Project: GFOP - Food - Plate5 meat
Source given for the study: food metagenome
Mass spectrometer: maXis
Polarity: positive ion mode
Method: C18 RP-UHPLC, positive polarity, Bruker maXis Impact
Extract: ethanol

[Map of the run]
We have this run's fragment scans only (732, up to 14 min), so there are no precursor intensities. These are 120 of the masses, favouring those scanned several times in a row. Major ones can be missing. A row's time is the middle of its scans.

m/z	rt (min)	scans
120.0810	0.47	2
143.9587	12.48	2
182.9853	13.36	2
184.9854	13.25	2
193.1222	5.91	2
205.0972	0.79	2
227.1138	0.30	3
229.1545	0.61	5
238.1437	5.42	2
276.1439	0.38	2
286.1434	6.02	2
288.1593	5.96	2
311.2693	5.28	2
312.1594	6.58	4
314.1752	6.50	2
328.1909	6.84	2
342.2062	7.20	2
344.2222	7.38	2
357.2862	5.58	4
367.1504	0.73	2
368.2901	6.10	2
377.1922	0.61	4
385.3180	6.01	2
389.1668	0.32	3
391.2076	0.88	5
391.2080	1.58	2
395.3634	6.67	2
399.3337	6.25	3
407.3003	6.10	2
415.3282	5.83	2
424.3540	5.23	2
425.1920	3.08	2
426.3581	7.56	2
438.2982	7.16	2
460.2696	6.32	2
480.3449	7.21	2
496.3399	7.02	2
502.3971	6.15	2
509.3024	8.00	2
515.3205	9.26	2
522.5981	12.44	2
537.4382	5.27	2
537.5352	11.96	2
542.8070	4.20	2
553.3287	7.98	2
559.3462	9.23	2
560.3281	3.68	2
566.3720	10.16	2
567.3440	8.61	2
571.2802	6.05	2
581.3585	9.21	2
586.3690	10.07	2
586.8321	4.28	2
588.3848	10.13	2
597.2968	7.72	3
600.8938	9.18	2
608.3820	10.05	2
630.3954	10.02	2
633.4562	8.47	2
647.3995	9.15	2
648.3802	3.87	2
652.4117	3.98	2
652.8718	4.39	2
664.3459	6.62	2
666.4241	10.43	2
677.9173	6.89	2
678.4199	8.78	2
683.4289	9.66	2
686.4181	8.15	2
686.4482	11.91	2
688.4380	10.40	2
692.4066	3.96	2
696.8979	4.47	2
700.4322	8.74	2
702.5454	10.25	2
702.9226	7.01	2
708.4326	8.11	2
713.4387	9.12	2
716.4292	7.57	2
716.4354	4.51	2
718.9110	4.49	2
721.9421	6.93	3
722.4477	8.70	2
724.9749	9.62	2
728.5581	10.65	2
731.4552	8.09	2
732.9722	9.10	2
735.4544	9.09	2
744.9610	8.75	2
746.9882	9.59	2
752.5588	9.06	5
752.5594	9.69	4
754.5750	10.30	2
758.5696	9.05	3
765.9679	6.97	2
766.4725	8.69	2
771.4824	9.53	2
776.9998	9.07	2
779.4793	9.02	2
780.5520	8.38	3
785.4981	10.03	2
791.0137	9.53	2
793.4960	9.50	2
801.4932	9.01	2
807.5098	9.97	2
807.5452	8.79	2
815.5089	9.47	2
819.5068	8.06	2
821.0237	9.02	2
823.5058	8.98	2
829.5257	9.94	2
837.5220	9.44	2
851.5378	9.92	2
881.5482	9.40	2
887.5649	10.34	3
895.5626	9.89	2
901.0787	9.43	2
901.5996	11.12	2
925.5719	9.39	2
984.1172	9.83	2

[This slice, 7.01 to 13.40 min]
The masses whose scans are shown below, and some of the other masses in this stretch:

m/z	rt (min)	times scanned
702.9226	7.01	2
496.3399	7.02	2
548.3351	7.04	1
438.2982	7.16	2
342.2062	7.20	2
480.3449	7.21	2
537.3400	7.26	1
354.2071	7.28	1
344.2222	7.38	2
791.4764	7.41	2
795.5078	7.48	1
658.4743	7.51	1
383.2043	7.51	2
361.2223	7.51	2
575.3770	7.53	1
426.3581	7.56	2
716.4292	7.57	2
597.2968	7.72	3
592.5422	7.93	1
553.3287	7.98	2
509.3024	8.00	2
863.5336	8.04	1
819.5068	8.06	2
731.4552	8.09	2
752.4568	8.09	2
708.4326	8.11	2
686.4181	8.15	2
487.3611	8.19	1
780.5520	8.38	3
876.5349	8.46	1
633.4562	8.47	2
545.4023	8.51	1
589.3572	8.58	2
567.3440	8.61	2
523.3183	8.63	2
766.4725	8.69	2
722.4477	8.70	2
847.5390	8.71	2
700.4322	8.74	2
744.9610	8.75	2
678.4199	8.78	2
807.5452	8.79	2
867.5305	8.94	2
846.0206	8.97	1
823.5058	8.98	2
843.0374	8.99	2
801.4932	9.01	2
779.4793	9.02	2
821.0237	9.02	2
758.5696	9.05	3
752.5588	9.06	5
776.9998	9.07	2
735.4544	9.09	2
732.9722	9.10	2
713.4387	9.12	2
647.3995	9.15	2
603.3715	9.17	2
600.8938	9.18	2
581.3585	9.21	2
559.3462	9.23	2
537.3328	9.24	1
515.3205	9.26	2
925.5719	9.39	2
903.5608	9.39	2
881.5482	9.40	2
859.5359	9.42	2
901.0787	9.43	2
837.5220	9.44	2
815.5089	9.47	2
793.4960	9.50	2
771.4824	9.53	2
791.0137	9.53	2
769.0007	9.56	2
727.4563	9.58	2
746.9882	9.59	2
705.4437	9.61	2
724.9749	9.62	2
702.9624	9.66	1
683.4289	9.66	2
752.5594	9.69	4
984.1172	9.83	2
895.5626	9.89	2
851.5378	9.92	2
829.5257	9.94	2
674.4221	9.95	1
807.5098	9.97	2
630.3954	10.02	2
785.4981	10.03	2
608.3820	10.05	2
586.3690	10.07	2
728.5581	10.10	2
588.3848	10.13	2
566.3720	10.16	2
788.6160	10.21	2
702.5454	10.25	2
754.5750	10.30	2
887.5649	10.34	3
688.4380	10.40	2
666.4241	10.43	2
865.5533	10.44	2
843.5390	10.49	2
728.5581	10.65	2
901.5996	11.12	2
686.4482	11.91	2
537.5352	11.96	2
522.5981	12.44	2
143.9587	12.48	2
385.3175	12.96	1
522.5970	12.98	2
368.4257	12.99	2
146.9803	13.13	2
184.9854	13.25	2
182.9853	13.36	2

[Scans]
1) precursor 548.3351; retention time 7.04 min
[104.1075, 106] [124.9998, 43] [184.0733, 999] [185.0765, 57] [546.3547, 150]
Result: Best ion formula, uncertain: C27H51NO8P+.
Annotated peaks: 104.1075 C5H14NO+; 124.9998 C2H6O4P+; 184.0733 C5H15NO4P+

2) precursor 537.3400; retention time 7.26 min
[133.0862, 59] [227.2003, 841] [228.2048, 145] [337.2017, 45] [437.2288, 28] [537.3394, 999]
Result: Tentative formulas, best first: C28H50NaO8+ 0.28.

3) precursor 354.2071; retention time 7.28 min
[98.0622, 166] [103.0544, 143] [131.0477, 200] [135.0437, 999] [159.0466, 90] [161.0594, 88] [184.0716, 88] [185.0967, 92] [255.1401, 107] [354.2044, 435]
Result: Low-mass fragments fit 103.0544 C8H7+.

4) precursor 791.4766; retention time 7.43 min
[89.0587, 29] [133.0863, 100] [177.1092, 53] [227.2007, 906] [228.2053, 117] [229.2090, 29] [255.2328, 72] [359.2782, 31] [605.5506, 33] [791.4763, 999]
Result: Ion C38H72NaO15+, likely [M+Na]+ of C38H72O15; structure open. This ion alone may not settle the call.
Annotated peaks: 227.2007 C14H27O2+; 255.2328 C16H31O2+; 791.4763 precursor

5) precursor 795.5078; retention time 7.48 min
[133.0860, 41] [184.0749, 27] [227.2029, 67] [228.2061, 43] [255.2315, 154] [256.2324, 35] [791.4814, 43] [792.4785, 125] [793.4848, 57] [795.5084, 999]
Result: Composition C38H76NaO15+; not identified further. This ion alone may not settle the call.

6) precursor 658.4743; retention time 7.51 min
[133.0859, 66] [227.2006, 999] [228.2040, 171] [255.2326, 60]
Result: [M+NH4]+ of C32H64O12; probably CCCCCCCCCCCC(=O)OCCOCCOCCOCCOCCOCCOCCOCCOCCOCCO or a near isomer. Likely class: Fatty Acyls.
Annotated peaks: 227.2006 C14H27O2+; 255.2326 C16H31O2+

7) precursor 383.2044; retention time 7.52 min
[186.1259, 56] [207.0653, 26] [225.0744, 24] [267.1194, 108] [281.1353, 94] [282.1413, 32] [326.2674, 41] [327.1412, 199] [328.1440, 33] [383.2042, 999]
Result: [M+Na]+ of C18H32O7; best candidate, uncertain: Tributyl citrate, CCCCOC(=O)CC(O)(CC(=O)OCCCC)C(=O)OCCCC.

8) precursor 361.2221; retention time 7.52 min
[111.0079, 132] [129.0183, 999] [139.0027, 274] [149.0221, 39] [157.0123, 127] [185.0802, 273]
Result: Comes out with scan 7, and together they fit one molecule, C18H32O7, as [M+Na]+ there and [M+H]+ here. Putatively Tributyl citrate (C18H32O7, [M+H]+): CCCCOC(=O)CC(O)(CC(=O)OCCCC)C(=O)OCCCC.
Annotated peaks: 111.0079 C5H3O3+; 129.0183 C5H5O4+

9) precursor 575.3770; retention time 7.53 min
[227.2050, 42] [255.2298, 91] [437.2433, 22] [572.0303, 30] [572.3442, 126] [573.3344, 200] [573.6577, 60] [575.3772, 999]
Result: Composition C28H56NaO10+; not identified further. This ion alone may not settle the call.

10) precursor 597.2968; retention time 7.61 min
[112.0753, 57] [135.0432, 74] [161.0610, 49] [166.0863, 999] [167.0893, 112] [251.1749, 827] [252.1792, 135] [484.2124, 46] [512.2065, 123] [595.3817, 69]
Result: Ion C36H41N2O6+, likely [M+H]+ of C36H40N2O6; structure open. Likely class: Benzodioxoles.
Annotated peaks: 112.0753 C6H10NO+; 166.0863 C9H12NO2+; 251.1749 C14H23N2O2+; 484.2124 C30H30NO5+; 512.2065 C31H30NO6+ (C5H11N lost)

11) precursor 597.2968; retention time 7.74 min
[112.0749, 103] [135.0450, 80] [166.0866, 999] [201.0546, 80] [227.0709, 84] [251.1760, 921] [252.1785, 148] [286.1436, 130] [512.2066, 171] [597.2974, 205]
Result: Ion C36H41N2O6+, likely [M+H]+ of C36H40N2O6; structure open. Likely class: Benzodioxoles.
Annotated peaks: 135.0450 C8H7O2+; 166.0866 C9H12NO2+; 201.0546 C12H9O3+; 227.0709 C14H11O3+; 251.1760 C14H23N2O2+; 286.1436 C17H20NO3+; 512.2066 C31H30NO6+ (C5H11N lost); 597.2974 precursor

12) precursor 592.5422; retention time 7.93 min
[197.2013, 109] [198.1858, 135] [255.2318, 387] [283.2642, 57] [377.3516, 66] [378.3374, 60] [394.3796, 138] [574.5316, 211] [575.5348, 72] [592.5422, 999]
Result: Losses from the precursor: H2O to 574.5316. Tentative formulas, best first: C36H70N3O3+ 0.21.

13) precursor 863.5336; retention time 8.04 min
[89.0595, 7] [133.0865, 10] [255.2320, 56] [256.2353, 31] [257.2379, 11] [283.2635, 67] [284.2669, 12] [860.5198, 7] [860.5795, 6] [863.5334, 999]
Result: Low-mass fragments fit 89.0595 C4H9O2+.

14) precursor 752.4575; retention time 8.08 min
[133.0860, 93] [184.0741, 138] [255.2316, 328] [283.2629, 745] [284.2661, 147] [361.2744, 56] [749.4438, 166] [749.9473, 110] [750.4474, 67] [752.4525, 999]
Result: No confident match or formula.

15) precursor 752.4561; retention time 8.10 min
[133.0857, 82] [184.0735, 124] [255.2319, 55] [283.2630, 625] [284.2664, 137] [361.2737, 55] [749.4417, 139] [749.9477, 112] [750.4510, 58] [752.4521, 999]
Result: Tentative formulas, best first: C38H67NNaO12+ 0.11.

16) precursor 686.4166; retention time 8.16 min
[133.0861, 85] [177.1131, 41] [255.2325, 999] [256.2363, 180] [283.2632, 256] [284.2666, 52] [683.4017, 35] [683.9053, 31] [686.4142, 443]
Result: Tentative formulas, best first: C41H56N3O6+ 0.08.

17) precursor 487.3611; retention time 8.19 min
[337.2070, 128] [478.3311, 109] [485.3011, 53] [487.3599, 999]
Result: Composition C25H52NaO7+; not identified further. This ion alone may not settle the call.

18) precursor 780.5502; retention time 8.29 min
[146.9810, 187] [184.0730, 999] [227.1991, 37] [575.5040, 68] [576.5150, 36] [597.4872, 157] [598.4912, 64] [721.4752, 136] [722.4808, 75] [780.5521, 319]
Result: Best ion formula, uncertain: C42H80NNaO8P+. Likely class: Glycerophospholipids.

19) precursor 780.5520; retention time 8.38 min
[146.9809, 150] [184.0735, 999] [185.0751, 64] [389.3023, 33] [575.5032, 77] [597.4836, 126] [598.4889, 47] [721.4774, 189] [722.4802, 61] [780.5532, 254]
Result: Best ion formula, uncertain: C42H80NNaO8P+. Likely class: Glycerophospholipids.
Annotated peaks: 721.4774 C39H71NaO8P+ (C3H9N lost); 780.5532 precursor

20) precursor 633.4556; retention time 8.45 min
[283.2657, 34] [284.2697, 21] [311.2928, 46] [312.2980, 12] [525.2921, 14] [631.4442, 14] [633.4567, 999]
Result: Best ion formula, uncertain: C32H66NaO10+. This ion alone may not settle the call.

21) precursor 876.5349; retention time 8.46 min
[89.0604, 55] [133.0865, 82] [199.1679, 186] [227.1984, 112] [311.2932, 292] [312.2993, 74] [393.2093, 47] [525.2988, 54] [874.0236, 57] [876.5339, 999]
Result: Low-mass fragments fit 89.0604 C4H9O2+. Often a marker: 89.0604 (polyethylene glycol unit); isomers are possible.

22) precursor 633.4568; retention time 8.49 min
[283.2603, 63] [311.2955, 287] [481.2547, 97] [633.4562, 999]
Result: Best ion formula, uncertain: C34H65O10+.
Possible structures for C34H64O10 [M+H]+ (probability): CCCCCCCCCCCCCCCCCC(=O)OCCOCCOCCOCCOCCOC(=O)CCCCC(=O)O (0.16); not listed (0.84)
Annotated peaks: 311.2955 C20H39O2+; 633.4562 precursor

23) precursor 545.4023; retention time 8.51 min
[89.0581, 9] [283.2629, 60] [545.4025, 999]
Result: Tentatively CCCCCCCCCCCCCCOCCOCCOCCOCCOCCOCCOCCO or a related isomer (C28H58O8, [M+Na]+). This ion alone may not settle the call.
Annotated peaks: 283.2629 C18H35O2+; 545.4025 precursor

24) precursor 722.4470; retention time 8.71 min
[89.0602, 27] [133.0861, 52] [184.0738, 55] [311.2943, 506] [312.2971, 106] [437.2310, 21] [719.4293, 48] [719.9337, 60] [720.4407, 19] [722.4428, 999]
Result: Low-mass fragments fit 89.0602 C4H9O2+.

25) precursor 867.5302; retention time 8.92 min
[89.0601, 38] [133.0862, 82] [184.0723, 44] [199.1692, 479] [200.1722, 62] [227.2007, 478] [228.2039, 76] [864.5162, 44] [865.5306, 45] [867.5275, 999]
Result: Low-mass fragments fit 89.0601 C4H9O2+.

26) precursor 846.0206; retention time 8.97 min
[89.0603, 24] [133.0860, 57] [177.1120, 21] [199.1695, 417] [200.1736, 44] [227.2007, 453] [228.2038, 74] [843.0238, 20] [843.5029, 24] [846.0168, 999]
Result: Low-mass fragments fit 89.0603 C4H9O2+.

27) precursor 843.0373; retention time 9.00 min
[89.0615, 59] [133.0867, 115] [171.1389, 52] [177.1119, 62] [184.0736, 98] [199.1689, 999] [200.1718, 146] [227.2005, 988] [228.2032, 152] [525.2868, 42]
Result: Low-mass fragments fit 171.1389 C10H19O2+.

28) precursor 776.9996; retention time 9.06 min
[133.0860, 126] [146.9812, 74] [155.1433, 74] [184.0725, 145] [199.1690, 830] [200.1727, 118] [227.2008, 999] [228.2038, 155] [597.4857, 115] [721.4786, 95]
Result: Low-mass fragments fit 155.1433 C10H19O+.

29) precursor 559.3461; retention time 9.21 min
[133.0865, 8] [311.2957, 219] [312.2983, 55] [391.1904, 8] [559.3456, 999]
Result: Tentative formulas, best first: C29H51O10+ 0.09.

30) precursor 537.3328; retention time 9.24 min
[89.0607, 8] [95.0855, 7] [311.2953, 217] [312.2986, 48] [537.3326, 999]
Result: Tentative formulas, best first: C32H45N2O5+ 0.22.

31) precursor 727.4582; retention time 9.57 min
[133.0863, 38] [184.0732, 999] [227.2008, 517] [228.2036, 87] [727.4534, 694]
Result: Tentative formulas, best first: C46H63O7+ 0.25.

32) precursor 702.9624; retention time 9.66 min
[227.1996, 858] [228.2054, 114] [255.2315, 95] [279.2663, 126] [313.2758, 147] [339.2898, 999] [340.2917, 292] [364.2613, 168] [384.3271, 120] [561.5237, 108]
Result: Not annotated.

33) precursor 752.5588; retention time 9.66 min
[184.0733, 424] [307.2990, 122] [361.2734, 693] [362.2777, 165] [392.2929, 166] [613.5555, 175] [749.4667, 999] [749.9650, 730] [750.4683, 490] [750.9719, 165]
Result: Best ion formula, uncertain: C43H79NO7P+. Some main peaks are unassigned, so the spectrum may be mixed.

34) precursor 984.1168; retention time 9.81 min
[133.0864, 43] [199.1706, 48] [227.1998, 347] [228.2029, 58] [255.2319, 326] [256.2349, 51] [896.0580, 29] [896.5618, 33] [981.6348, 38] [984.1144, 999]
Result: No confident match or formula.

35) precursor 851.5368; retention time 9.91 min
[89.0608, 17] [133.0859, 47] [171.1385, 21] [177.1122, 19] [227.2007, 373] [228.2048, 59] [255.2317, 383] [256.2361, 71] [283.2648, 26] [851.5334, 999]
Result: Low-mass fragments fit 171.1385 C10H19O2+.

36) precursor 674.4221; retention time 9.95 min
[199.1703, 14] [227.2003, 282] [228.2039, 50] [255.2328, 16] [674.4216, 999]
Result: Tentative formulas, best first: C36H61NNaO9+ 0.16.

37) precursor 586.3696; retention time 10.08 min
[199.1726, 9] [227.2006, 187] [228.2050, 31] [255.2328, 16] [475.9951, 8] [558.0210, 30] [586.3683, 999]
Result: Tentative formulas, best first: C29H52N3O9+ 0.10.

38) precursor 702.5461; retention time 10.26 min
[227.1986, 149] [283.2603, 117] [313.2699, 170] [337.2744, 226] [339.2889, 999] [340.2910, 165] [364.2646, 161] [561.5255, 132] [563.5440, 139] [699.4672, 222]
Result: Composition C39H77NO7P+; not identified further. Likely class: Glycerophospholipids. This scan alone may not settle the call.
Annotated peaks: 337.2744 C21H37O3+; 339.2889 C21H39O3+; 364.2646 C25H34NO+; 561.5255 C37H69O3+

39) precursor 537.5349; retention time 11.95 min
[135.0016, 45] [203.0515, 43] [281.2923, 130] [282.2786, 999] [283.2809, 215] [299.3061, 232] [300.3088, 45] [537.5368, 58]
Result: Tentatively N-[2-(hexadecanoylamino)ethyl]hexadecanamide, CCCCCCCCCCCCCCCC(=O)NCCNC(=O)CCCCCCCCCCCCCCC or a related isomer (C34H68N2O2, [M+H]+). This scan alone may not settle the call.
Annotated peaks: 282.2786 C18H36NO+; 299.3061 C18H39N2O+; 537.5368 precursor

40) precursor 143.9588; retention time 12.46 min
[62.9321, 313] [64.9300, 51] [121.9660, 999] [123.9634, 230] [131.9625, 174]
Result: Likely inorganic or metal-containing ion.

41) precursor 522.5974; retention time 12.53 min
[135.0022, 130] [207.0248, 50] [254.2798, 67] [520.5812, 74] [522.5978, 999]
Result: Best ion formula, uncertain: C36H76N+.

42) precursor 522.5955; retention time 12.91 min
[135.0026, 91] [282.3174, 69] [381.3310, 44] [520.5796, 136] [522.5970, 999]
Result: Composition C36H76N+; not identified further. This scan alone may not settle the call.

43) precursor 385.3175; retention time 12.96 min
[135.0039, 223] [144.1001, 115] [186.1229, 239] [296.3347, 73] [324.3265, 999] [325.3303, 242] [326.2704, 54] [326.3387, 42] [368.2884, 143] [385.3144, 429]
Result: Tentatively Ethyl lauroyl arginate, CCCCCCCCCCCC(=O)NC(CCCN=C(N)N)C(=O)OCC or a related isomer (C20H40N4O3, [M+H]+).
Annotated peaks: 326.2704 C19H36NO3+ (CH5N3 lost); 385.3144 precursor

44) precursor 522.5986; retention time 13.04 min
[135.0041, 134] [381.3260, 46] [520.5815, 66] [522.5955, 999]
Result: Composition C36H76N+; not identified further. This scan alone may not settle the call.

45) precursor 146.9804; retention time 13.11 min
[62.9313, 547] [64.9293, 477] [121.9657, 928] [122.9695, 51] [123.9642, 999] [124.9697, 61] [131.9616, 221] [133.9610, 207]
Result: Likely inorganic or metal-containing ion.

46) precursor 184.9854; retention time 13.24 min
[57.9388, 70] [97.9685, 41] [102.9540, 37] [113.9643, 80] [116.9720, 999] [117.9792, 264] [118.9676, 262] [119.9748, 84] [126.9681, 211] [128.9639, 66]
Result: Likely inorganic or metal-containing ion.

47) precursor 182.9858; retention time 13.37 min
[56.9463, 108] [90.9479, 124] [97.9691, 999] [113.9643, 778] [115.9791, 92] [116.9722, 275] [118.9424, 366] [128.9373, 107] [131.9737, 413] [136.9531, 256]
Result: Likely inorganic or metal-containing ion.

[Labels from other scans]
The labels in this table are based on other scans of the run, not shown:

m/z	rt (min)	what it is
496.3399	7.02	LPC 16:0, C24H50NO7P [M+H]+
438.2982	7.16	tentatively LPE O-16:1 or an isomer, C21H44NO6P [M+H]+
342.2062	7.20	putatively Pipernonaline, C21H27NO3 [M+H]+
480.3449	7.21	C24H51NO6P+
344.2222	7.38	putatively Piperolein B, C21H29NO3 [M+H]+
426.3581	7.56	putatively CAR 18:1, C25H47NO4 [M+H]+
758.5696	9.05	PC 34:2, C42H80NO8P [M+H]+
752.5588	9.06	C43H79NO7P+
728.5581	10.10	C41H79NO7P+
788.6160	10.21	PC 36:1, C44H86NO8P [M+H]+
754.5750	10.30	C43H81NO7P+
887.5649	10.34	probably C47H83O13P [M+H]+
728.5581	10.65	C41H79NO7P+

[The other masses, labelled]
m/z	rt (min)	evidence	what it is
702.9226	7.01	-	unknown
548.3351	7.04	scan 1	tentatively C27H51NO8P+
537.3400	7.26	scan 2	unknown
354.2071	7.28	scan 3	unknown
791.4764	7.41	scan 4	probably C38H72O15 [M+Na]+
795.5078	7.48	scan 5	probably C38H76NaO15+
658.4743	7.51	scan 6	likely CCCCCCCCCCCC(=O)OCCOCCOCCOCCOCCOCCOCCOCCOCCOCCO or an isomer, C32H64O12 [M+NH4]+, usually a lab contaminant
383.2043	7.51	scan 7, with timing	probably [M+Na]+ of the molecule that gives 361.2223 (putatively Tributyl citrate), usually a lab contaminant
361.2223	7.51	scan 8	putatively Tributyl citrate, C18H32O7 [M+H]+, usually a lab contaminant
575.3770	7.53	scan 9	probably C28H56NaO10+
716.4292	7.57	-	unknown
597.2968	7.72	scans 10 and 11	probably C36H40N2O6 [M+H]+
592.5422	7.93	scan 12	unknown
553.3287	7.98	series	likely an ethoxylated polymer, in a series with steps of C2H4O
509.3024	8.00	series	likely an ethoxylated polymer, in a series with steps of C2H4O
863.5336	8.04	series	likely an ethoxylated polymer, in a series with steps of C2H4O
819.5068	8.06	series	likely an ethoxylated polymer, in a series with steps of C2H4O
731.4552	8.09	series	likely an ethoxylated polymer, in a series with steps of C2H4O
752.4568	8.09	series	likely an ethoxylated polymer, in a series with steps of C2H4O
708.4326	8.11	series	likely an ethoxylated polymer, in a series with steps of C2H4O
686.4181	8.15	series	likely an ethoxylated polymer, in a series with steps of C2H4O
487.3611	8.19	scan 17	probably C25H52NaO7+
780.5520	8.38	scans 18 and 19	tentatively C42H80NNaO8P+
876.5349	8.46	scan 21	unknown
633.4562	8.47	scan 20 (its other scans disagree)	tentatively C32H66NaO10+
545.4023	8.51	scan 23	tentatively CCCCCCCCCCCCCCOCCOCCOCCOCCOCCOCCOCCO or an isomer, C28H58O8 [M+Na]+, usually a lab contaminant
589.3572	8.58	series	likely an ethoxylated polymer, in a series with steps of C2H4O
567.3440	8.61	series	likely an ethoxylated polymer, in a series with steps of C2H4O
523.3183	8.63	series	likely an ethoxylated polymer, in a series with steps of C2H4O
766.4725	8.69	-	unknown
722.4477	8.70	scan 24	unknown
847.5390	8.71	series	likely an ethoxylated polymer, in a series with steps of C2H4O
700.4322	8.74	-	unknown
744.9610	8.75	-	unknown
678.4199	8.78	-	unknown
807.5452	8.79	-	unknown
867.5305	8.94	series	likely an ethoxylated polymer, in a series with steps of C2H4O
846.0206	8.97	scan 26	unknown
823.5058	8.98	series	likely an ethoxylated polymer, in a series with steps of C2H4O
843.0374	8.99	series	likely an ethoxylated polymer, in a series with steps of C2H4O
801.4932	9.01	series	likely an ethoxylated polymer, in a series with steps of C2H4O
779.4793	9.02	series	likely an ethoxylated polymer, in a series with steps of C2H4O
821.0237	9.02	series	likely an ethoxylated polymer, in a series with steps of C2H4O
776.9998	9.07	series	likely an ethoxylated polymer, in a series with steps of C2H4O
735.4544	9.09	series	likely an ethoxylated polymer, in a series with steps of C2H4O
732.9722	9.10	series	likely an ethoxylated polymer, in a series with steps of C2H4O
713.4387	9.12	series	likely an ethoxylated polymer, in a series with steps of C2H4O
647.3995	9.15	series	likely an ethoxylated polymer, in a series with steps of C2H4O
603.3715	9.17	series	likely an ethoxylated polymer, in a series with steps of C2H4O
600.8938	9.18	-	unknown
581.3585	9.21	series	likely an ethoxylated polymer, in a series with steps of C2H4O
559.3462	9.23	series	likely an ethoxylated polymer, in a series with steps of C2H4O
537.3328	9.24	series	likely an ethoxylated polymer, in a series with steps of C2H4O
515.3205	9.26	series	likely an ethoxylated polymer, in a series with steps of C2H4O
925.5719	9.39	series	likely an ethoxylated polymer, in a series with steps of C2H4O
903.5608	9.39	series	likely an ethoxylated polymer, in a series with steps of C2H4O
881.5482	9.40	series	likely an ethoxylated polymer, in a series with steps of C2H4O
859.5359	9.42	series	likely an ethoxylated polymer, in a series with steps of C2H4O
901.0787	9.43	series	likely an ethoxylated polymer, in a series with steps of C2H4O
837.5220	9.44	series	likely an ethoxylated polymer, in a series with steps of C2H4O
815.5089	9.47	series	likely an ethoxylated polymer, in a series with steps of C2H4O
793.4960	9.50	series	likely an ethoxylated polymer, in a series with steps of C2H4O
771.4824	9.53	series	likely an ethoxylated polymer, in a series with steps of C2H4O
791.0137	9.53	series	likely an ethoxylated polymer, in a series with steps of C2H4O
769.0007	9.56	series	likely an ethoxylated polymer, in a series with steps of C2H4O
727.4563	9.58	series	likely an ethoxylated polymer, in a series with steps of C2H4O
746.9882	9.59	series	likely an ethoxylated polymer, in a series with steps of C2H4O
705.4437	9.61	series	likely an ethoxylated polymer, in a series with steps of C2H4O
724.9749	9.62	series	likely an ethoxylated polymer, in a series with steps of C2H4O
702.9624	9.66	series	likely an ethoxylated polymer, in a series with steps of C2H4O
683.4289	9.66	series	likely an ethoxylated polymer, in a series with steps of C2H4O
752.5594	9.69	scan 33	tentatively C43H79NO7P+ (the spectrum may be mixed)
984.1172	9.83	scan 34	unknown
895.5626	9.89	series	likely an ethoxylated polymer, in a series with steps of C2H4O
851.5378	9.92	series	likely an ethoxylated polymer, in a series with steps of C2H4O
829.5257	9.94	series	likely an ethoxylated polymer, in a series with steps of C2H4O
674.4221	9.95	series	likely an ethoxylated polymer, in a series with steps of C2H4O
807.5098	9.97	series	likely an ethoxylated polymer, in a series with steps of C2H4O
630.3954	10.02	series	likely an ethoxylated polymer, in a series with steps of C2H4O
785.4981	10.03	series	likely an ethoxylated polymer, in a series with steps of C2H4O
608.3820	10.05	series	likely an ethoxylated polymer, in a series with steps of C2H4O
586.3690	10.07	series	likely an ethoxylated polymer, in a series with steps of C2H4O
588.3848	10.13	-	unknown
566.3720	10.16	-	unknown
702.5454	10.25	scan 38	probably C39H77NO7P+
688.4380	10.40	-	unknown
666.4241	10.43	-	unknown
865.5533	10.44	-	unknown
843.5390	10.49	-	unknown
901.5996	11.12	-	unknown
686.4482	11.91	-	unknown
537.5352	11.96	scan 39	tentatively N-[2-(hexadecanoylamino)ethyl]hexadecanamide or an isomer, C34H68N2O2 [M+H]+, usually a lab contaminant
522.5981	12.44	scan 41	tentatively C36H76N+
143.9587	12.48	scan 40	probably an inorganic or metal-containing ion
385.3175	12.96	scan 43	tentatively Ethyl lauroyl arginate or an isomer, C20H40N4O3 [M+H]+
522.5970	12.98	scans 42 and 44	probably C36H76N+
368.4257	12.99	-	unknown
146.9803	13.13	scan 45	probably an inorganic or metal-containing ion
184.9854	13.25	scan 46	probably an inorganic or metal-containing ion
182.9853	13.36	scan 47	probably an inorganic or metal-containing ion

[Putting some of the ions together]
- At 7.51 min, 2 masses probably come from one molecule, putatively Tributyl citrate (C18H32O7), usually a lab contaminant: 361.2223 [M+H]+ and 383.2043 [M+Na]+.